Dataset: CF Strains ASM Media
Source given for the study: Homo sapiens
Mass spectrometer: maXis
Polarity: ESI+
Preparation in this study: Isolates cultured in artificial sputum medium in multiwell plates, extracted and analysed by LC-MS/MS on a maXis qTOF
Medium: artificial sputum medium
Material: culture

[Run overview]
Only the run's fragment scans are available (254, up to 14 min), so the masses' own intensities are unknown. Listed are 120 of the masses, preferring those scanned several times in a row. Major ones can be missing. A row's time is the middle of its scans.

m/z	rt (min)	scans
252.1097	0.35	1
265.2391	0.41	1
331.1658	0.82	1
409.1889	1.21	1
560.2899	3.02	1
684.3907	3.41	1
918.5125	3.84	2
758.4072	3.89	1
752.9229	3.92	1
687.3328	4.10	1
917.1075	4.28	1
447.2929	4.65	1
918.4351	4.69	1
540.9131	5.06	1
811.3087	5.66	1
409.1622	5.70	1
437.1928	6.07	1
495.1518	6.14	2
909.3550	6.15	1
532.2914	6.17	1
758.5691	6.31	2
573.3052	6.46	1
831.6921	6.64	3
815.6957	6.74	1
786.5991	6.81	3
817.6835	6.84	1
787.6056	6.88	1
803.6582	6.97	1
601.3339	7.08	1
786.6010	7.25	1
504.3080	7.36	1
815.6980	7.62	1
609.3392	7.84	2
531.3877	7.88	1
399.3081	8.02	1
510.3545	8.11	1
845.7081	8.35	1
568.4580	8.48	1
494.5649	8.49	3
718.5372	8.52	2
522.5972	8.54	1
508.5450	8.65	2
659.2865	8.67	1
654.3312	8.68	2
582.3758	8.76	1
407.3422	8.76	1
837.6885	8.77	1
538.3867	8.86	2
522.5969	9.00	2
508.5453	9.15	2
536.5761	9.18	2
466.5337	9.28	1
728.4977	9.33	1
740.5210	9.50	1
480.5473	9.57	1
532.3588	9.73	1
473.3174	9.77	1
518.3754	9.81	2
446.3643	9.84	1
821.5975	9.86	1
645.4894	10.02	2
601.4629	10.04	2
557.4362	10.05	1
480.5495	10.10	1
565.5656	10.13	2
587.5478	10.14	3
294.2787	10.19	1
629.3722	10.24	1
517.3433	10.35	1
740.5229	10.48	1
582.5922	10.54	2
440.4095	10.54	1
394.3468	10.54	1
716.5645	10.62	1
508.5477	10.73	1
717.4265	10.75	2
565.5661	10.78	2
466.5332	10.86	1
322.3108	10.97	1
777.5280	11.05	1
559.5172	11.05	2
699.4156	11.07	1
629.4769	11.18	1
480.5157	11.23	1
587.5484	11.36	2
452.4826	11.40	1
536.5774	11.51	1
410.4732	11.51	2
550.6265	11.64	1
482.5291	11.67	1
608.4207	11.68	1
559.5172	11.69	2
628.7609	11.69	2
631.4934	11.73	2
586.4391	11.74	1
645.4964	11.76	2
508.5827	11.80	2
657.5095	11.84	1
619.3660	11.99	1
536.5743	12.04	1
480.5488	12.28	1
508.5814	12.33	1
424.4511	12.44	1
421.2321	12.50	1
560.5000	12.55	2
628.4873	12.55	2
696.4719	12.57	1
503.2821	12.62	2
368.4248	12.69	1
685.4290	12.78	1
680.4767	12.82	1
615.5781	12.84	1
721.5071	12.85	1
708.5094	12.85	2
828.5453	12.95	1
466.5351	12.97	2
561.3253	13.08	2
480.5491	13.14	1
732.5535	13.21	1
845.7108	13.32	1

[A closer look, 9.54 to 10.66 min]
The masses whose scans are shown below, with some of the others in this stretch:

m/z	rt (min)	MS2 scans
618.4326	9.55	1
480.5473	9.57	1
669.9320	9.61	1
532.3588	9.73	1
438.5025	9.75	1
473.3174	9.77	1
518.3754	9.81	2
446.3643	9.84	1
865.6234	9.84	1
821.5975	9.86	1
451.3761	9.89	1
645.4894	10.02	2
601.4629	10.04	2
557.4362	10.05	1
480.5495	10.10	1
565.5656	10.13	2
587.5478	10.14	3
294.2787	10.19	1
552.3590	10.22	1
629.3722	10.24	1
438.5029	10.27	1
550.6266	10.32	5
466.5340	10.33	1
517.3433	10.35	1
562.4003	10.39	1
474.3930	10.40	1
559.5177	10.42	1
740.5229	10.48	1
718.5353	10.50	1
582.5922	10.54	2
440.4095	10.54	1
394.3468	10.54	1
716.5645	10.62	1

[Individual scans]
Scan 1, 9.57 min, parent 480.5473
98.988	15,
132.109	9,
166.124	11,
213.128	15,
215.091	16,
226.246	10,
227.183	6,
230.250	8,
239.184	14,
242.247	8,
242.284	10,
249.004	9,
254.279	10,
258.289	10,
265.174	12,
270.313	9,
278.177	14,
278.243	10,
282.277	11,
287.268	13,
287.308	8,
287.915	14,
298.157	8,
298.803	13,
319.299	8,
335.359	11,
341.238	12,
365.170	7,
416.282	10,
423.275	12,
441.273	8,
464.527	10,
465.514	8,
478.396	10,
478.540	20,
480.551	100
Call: Tentative composition C33H70N+. A better scan would help confirm this. Some main peaks are unassigned, so the spectrum may be mixed.

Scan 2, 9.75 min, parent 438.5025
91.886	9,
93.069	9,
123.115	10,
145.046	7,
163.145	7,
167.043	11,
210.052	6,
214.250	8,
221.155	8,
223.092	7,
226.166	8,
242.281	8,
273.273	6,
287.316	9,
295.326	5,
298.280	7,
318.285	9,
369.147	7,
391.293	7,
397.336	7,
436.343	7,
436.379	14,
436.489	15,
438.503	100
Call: Tentative composition C30H64N+. A better scan would help confirm this.

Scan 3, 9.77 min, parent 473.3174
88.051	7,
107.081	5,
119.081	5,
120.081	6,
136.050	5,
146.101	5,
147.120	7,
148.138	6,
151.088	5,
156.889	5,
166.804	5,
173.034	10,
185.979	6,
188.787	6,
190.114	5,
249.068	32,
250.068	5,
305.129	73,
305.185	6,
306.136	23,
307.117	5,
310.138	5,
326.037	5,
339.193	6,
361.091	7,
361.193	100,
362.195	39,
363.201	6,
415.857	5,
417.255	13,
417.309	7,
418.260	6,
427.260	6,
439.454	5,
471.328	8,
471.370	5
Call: C29H46O3P+; most likely C29H45O3P as [M+H]+. No structure assigned.
Peaks:
417.255 C25H38O3P+ (loss of C4H8)
361.193 C21H30O3P+
305.129 C17H22O3P+
249.068 C13H14O3P+
Possible structures for C29H45O3P [M+H]+ (probability):
CC(C)(C)c1ccc(OP(C)(=O)Oc2ccc(C(C)(C)C)cc2C(C)(C)C)c(C(C)(C)C)c1 0.25
bis(2,4-ditert-butylphenyl) methyl phosphite, COP(Oc1ccc(C(C)(C)C)cc1C(C)(C)C)Oc1ccc(C(C)(C)C)cc1C(C)(C)C 0.14
Cc1cc(C(C)(C)C)c(OP(O)Oc2ccc(C(C)(C)C)cc2C(C)(C)C)c(C(C)(C)C)c1 0.11
none of these 0.50

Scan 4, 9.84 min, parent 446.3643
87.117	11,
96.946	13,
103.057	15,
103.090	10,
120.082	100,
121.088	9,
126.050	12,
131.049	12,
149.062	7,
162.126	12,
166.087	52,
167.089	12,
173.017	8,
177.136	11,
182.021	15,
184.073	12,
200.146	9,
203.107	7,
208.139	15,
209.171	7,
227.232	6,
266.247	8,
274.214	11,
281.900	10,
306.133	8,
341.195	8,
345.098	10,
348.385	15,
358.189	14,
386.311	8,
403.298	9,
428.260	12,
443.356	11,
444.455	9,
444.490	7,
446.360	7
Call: C28H48NO3+; most likely C28H47NO3 as [M+H]+. No structure assigned. Class: Carboxylic acids and derivatives.
Peaks:
446.360 C28H48NO3+ (precursor)
266.247 C17H32NO+
203.107 C13H15O2+
166.087 C9H12NO2+
131.049 C9H7O+
120.082 C8H10N+
87.117 C6H15+
Possible structures for C28H47NO3 [M+H]+ (probability):
2-(nonadecanoylamino)-3-phenylpropanoic acid, CCCCCCCCCCCCCCCCCCC(=O)NC(Cc1ccccc1)C(=O)O (in silico) 0.08
methyl (2S)-2-(octadecanoylamino)-3-phenylpropanoate, CCCCCCCCCCCCCCCCCC(=O)NC(Cc1ccccc1)C(=O)OC (in silico) 0.03
none of these 0.89

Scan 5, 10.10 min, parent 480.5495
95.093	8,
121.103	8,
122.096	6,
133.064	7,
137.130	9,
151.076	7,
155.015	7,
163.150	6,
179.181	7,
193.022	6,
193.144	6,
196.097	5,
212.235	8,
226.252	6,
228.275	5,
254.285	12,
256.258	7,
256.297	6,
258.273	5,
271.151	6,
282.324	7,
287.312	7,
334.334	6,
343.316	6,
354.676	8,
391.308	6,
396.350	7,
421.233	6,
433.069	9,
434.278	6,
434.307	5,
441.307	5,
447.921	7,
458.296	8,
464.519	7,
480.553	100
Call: Tentative composition C33H70N+. A better scan would help confirm this.

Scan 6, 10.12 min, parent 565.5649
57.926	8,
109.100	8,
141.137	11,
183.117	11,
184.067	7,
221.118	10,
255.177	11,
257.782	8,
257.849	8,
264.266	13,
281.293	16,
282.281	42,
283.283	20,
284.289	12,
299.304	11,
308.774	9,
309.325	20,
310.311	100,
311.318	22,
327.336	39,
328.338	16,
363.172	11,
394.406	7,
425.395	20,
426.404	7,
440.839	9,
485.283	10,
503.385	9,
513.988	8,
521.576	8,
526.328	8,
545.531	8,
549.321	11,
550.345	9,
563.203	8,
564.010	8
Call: Tentatively N-[2-(hexadecanoylamino)ethyl]octadecanamide, CCCCCCCCCCCCCCCCCC(=O)NCCNC(=O)CCCCCCCCCCCCCCC or a related isomer (C36H72N2O2, [M+H]+). A better scan would help confirm this.
Peaks:
521.576 C35H73N2+ (loss of CO2)
394.406 C26H52NO+
327.336 C20H43N2O+
310.311 C20H40NO+
309.325 C20H41N2+
299.304 C18H39N2O+
282.281 C18H36NO+
281.293 C18H37N2+
109.100 C8H13+

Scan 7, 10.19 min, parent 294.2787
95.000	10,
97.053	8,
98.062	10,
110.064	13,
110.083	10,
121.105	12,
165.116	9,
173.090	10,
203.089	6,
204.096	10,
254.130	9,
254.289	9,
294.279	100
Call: Tentative composition C19H36NO+. A better scan would help confirm this.

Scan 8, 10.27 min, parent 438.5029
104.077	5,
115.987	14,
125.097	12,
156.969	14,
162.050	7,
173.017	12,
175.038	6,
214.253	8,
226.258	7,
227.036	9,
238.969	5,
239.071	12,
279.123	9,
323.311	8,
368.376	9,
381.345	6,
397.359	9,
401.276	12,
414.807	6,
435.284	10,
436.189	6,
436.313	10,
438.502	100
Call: Tentative composition C30H64N+. A better scan would help confirm this.

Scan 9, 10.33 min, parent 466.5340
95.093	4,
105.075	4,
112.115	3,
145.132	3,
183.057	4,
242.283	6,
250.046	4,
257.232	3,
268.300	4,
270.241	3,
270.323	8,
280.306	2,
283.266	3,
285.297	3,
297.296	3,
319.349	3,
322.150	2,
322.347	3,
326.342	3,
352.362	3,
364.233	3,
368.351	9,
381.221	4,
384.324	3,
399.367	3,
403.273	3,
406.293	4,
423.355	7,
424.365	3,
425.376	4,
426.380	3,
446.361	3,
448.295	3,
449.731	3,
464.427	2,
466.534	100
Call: Tentative composition C32H68N+. A better scan would help confirm this.

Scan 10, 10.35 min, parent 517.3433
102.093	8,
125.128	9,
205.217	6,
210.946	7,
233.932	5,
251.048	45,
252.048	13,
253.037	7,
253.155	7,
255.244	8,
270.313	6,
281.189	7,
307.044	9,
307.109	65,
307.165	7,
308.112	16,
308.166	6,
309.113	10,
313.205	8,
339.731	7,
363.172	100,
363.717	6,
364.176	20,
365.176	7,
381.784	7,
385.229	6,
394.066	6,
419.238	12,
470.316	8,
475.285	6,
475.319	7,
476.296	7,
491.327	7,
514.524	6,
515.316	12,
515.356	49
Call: Tentative composition C31H50O4P+. This ion alone may not settle the call.
Peaks:
491.327 C29H48O4P+ (loss of C2H2)
363.172 C20H28O4P+
307.109 C16H20O4P+
253.155 C11H26O4P+

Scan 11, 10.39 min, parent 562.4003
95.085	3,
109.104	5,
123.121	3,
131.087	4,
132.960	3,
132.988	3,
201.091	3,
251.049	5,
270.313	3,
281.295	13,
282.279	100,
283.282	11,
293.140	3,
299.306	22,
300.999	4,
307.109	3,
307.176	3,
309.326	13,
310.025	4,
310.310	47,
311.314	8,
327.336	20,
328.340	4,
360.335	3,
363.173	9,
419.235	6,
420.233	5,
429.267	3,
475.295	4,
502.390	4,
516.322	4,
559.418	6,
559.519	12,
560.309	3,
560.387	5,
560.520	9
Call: Tentative composition C33H57NO4P+.
Peaks:
420.233 C23H35NO4P+
419.235 C24H36O4P+
363.173 C20H28O4P+
310.310 C20H40NO+
282.279 C18H36NO+
Possible structures for C33H53O4P [M+NH4]+ (probability):
bis(2,4-ditert-butylphenyl) pentyl phosphate, CCCCCOP(=O)(Oc1ccc(C(C)(C)C)cc1C(C)(C)C)Oc1ccc(C(C)(C)C)cc1C(C)(C)C 0.12
none of these 0.88

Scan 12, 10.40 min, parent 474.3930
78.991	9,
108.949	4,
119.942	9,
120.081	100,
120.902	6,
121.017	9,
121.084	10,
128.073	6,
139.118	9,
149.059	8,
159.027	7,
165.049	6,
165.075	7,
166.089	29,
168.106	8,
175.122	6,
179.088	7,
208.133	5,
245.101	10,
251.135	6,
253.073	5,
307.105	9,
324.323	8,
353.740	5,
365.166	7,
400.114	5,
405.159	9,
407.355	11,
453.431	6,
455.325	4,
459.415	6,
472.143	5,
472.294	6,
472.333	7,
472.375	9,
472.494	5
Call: C30H52NO3+; most likely C30H51NO3 as [M+H]+. No structure assigned. Class: Carboxylic acids and derivatives.
Peaks:
208.133 C12H18NO2+
149.059 C9H9O2+
120.081 C8H10N+

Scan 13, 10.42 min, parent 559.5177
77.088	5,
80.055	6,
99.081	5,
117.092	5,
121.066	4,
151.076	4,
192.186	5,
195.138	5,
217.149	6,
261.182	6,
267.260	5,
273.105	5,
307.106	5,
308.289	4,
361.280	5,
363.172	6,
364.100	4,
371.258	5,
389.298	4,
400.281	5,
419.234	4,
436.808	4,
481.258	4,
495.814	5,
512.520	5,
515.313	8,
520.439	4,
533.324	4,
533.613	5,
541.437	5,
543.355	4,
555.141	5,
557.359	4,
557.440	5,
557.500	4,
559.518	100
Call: Tentative composition C34H68N2NaO2+. This ion alone may not settle the call.

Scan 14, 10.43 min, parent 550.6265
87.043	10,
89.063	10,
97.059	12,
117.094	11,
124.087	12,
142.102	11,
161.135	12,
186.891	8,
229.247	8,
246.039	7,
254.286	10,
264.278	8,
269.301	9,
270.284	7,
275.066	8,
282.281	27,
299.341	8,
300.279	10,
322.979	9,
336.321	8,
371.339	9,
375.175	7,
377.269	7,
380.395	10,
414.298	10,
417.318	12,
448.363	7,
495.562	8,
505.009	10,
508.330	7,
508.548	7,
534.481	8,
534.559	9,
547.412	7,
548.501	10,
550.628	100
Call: Tentative composition C38H80N+. A better scan would help confirm this. Some main peaks are unassigned, so the spectrum may be mixed.

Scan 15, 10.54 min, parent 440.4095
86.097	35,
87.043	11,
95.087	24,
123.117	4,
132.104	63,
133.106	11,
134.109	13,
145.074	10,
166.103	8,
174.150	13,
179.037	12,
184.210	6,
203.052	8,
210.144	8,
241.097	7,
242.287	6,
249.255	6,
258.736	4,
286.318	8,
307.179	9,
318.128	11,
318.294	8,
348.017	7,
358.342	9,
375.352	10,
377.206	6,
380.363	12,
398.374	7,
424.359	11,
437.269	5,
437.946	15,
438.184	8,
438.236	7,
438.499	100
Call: Tentative composition C27H54NO3+. Some main peaks are unassigned, so the spectrum may be mixed.

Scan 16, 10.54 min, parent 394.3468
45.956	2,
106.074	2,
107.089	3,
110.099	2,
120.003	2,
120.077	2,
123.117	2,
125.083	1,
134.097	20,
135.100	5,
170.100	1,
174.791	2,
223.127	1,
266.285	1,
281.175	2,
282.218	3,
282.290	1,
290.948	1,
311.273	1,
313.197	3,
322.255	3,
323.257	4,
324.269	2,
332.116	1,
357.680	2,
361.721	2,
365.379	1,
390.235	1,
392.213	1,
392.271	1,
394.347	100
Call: [M+H]+ of C28H43N; best candidate, uncertain: DODPA, CC(C)(C)CC(C)(C)c1ccc(Nc2ccc(C(C)(C)CC(C)(C)C)cc2)cc1. Class: Benzene and substituted derivatives.
Peaks:
394.347 C28H44N+ (precursor)
324.269 C23H34N+ (loss of C5H10)
322.255 C23H32N+ (loss of C5H12)
311.273 C23H35+ (loss of C5H9N)
266.285 C18H36N+
134.097 C9H12N+
123.117 C9H15+
Possible structures for C28H43N [M+H]+ (probability):
DODPA, CC(C)(C)CC(C)(C)c1ccc(Nc2ccc(C(C)(C)CC(C)(C)C)cc2)cc1 0.63
none of these 0.37

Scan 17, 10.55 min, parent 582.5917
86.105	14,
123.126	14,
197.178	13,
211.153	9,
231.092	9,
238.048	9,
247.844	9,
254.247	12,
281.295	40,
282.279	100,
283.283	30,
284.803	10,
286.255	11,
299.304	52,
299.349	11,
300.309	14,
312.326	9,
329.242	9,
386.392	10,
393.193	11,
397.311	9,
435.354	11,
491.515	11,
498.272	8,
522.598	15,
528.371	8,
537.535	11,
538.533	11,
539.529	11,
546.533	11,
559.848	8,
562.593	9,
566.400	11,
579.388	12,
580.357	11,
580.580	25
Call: Tentative composition C36H76N3O2+. This ion alone may not settle the call.
Peaks:
538.533 C33H68N3O2+ (loss of C3H8)
537.535 C34H69N2O2+ (loss of C2H7N)
491.515 C34H67O+ (loss of C2H9N3O)
312.326 C20H42NO+
299.304 C18H39N2O+
286.255 C20H32N+
282.279 C18H36NO+
281.295 C18H37N2+
254.247 C16H32NO+

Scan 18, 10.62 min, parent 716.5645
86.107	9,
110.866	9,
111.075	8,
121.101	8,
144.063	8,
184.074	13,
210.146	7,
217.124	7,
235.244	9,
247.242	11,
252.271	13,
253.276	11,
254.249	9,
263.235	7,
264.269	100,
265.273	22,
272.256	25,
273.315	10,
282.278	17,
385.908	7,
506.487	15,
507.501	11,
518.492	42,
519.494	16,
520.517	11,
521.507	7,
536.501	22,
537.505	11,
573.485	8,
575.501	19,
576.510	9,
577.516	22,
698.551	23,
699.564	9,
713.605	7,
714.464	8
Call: Tentatively the lipid HexCer 34:1;O3 (C40H77NO9, [M+H]+).
Peaks:
698.551 C40H76NO8+ (loss of H2O)
577.516 C37H69O4+
575.501 C37H67O4+
573.485 C37H65O4+
537.505 C38H65O+
536.501 C34H66NO3+
521.507 C38H65+
518.492 C34H64NO2+
282.278 C18H36NO+
272.256 C16H34NO2+
264.269 C18H34N+
263.235 C18H31O+
254.249 C16H32NO+
252.271 C17H34N+
247.242 C18H31+
235.244 C17H31+
217.124 C14H17O2+
121.101 C9H13+

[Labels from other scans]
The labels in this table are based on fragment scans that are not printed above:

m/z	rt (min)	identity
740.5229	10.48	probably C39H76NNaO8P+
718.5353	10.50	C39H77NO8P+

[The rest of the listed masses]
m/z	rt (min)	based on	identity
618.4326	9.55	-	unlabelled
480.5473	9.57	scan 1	tentatively C33H70N+ (the spectrum may be mixed)
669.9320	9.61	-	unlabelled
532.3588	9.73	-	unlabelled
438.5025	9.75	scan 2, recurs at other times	tentatively C30H64N+ (perhaps background, or a peak's tail)
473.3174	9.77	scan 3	probably C29H45O3P [M+H]+
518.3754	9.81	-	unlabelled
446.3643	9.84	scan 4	probably C28H47NO3 [M+H]+
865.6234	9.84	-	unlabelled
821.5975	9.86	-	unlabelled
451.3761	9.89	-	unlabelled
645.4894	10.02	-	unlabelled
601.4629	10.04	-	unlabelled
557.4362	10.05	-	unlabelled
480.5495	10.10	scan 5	tentatively C33H70N+
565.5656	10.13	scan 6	tentatively N-[2-(hexadecanoylamino)ethyl]octadecanamide or an isomer, C36H72N2O2 [M+H]+, usually a lab contaminant
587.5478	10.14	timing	probably [M+Na]+ of the molecule that gives 565.5656 (tentatively N-[2-(hexadecanoylamino)ethyl]octadecanamide or an isomer), usually a lab contaminant
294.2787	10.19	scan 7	tentatively C19H36NO+
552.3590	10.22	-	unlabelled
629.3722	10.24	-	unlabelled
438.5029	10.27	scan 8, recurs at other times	tentatively C30H64N+ (perhaps background, or a peak's tail)
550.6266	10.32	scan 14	tentatively C38H80N+ (the spectrum may be mixed)
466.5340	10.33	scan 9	tentatively C32H68N+
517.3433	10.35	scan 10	tentatively C31H50O4P+
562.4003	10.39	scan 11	tentatively C33H57NO4P+
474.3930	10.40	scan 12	probably C30H51NO3 [M+H]+
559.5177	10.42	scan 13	tentatively C34H68N2NaO2+
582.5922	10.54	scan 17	tentatively C36H76N3O2+
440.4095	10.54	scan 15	tentatively C27H54NO3+ (the spectrum may be mixed)
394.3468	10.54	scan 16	tentatively DODPA, C28H43N [M+H]+, usually a lab contaminant
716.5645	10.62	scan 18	tentatively HexCer 34:1;O3, C40H77NO9 [M+H]+

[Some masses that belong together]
- At 10.13 min, 2 masses probably come from one molecule, tentatively N-[2-(hexadecanoylamino)ethyl]octadecanamide or an isomer (C36H72N2O2), usually a lab contaminant: 565.5656 [M+H]+ and 587.5478 [M+Na]+.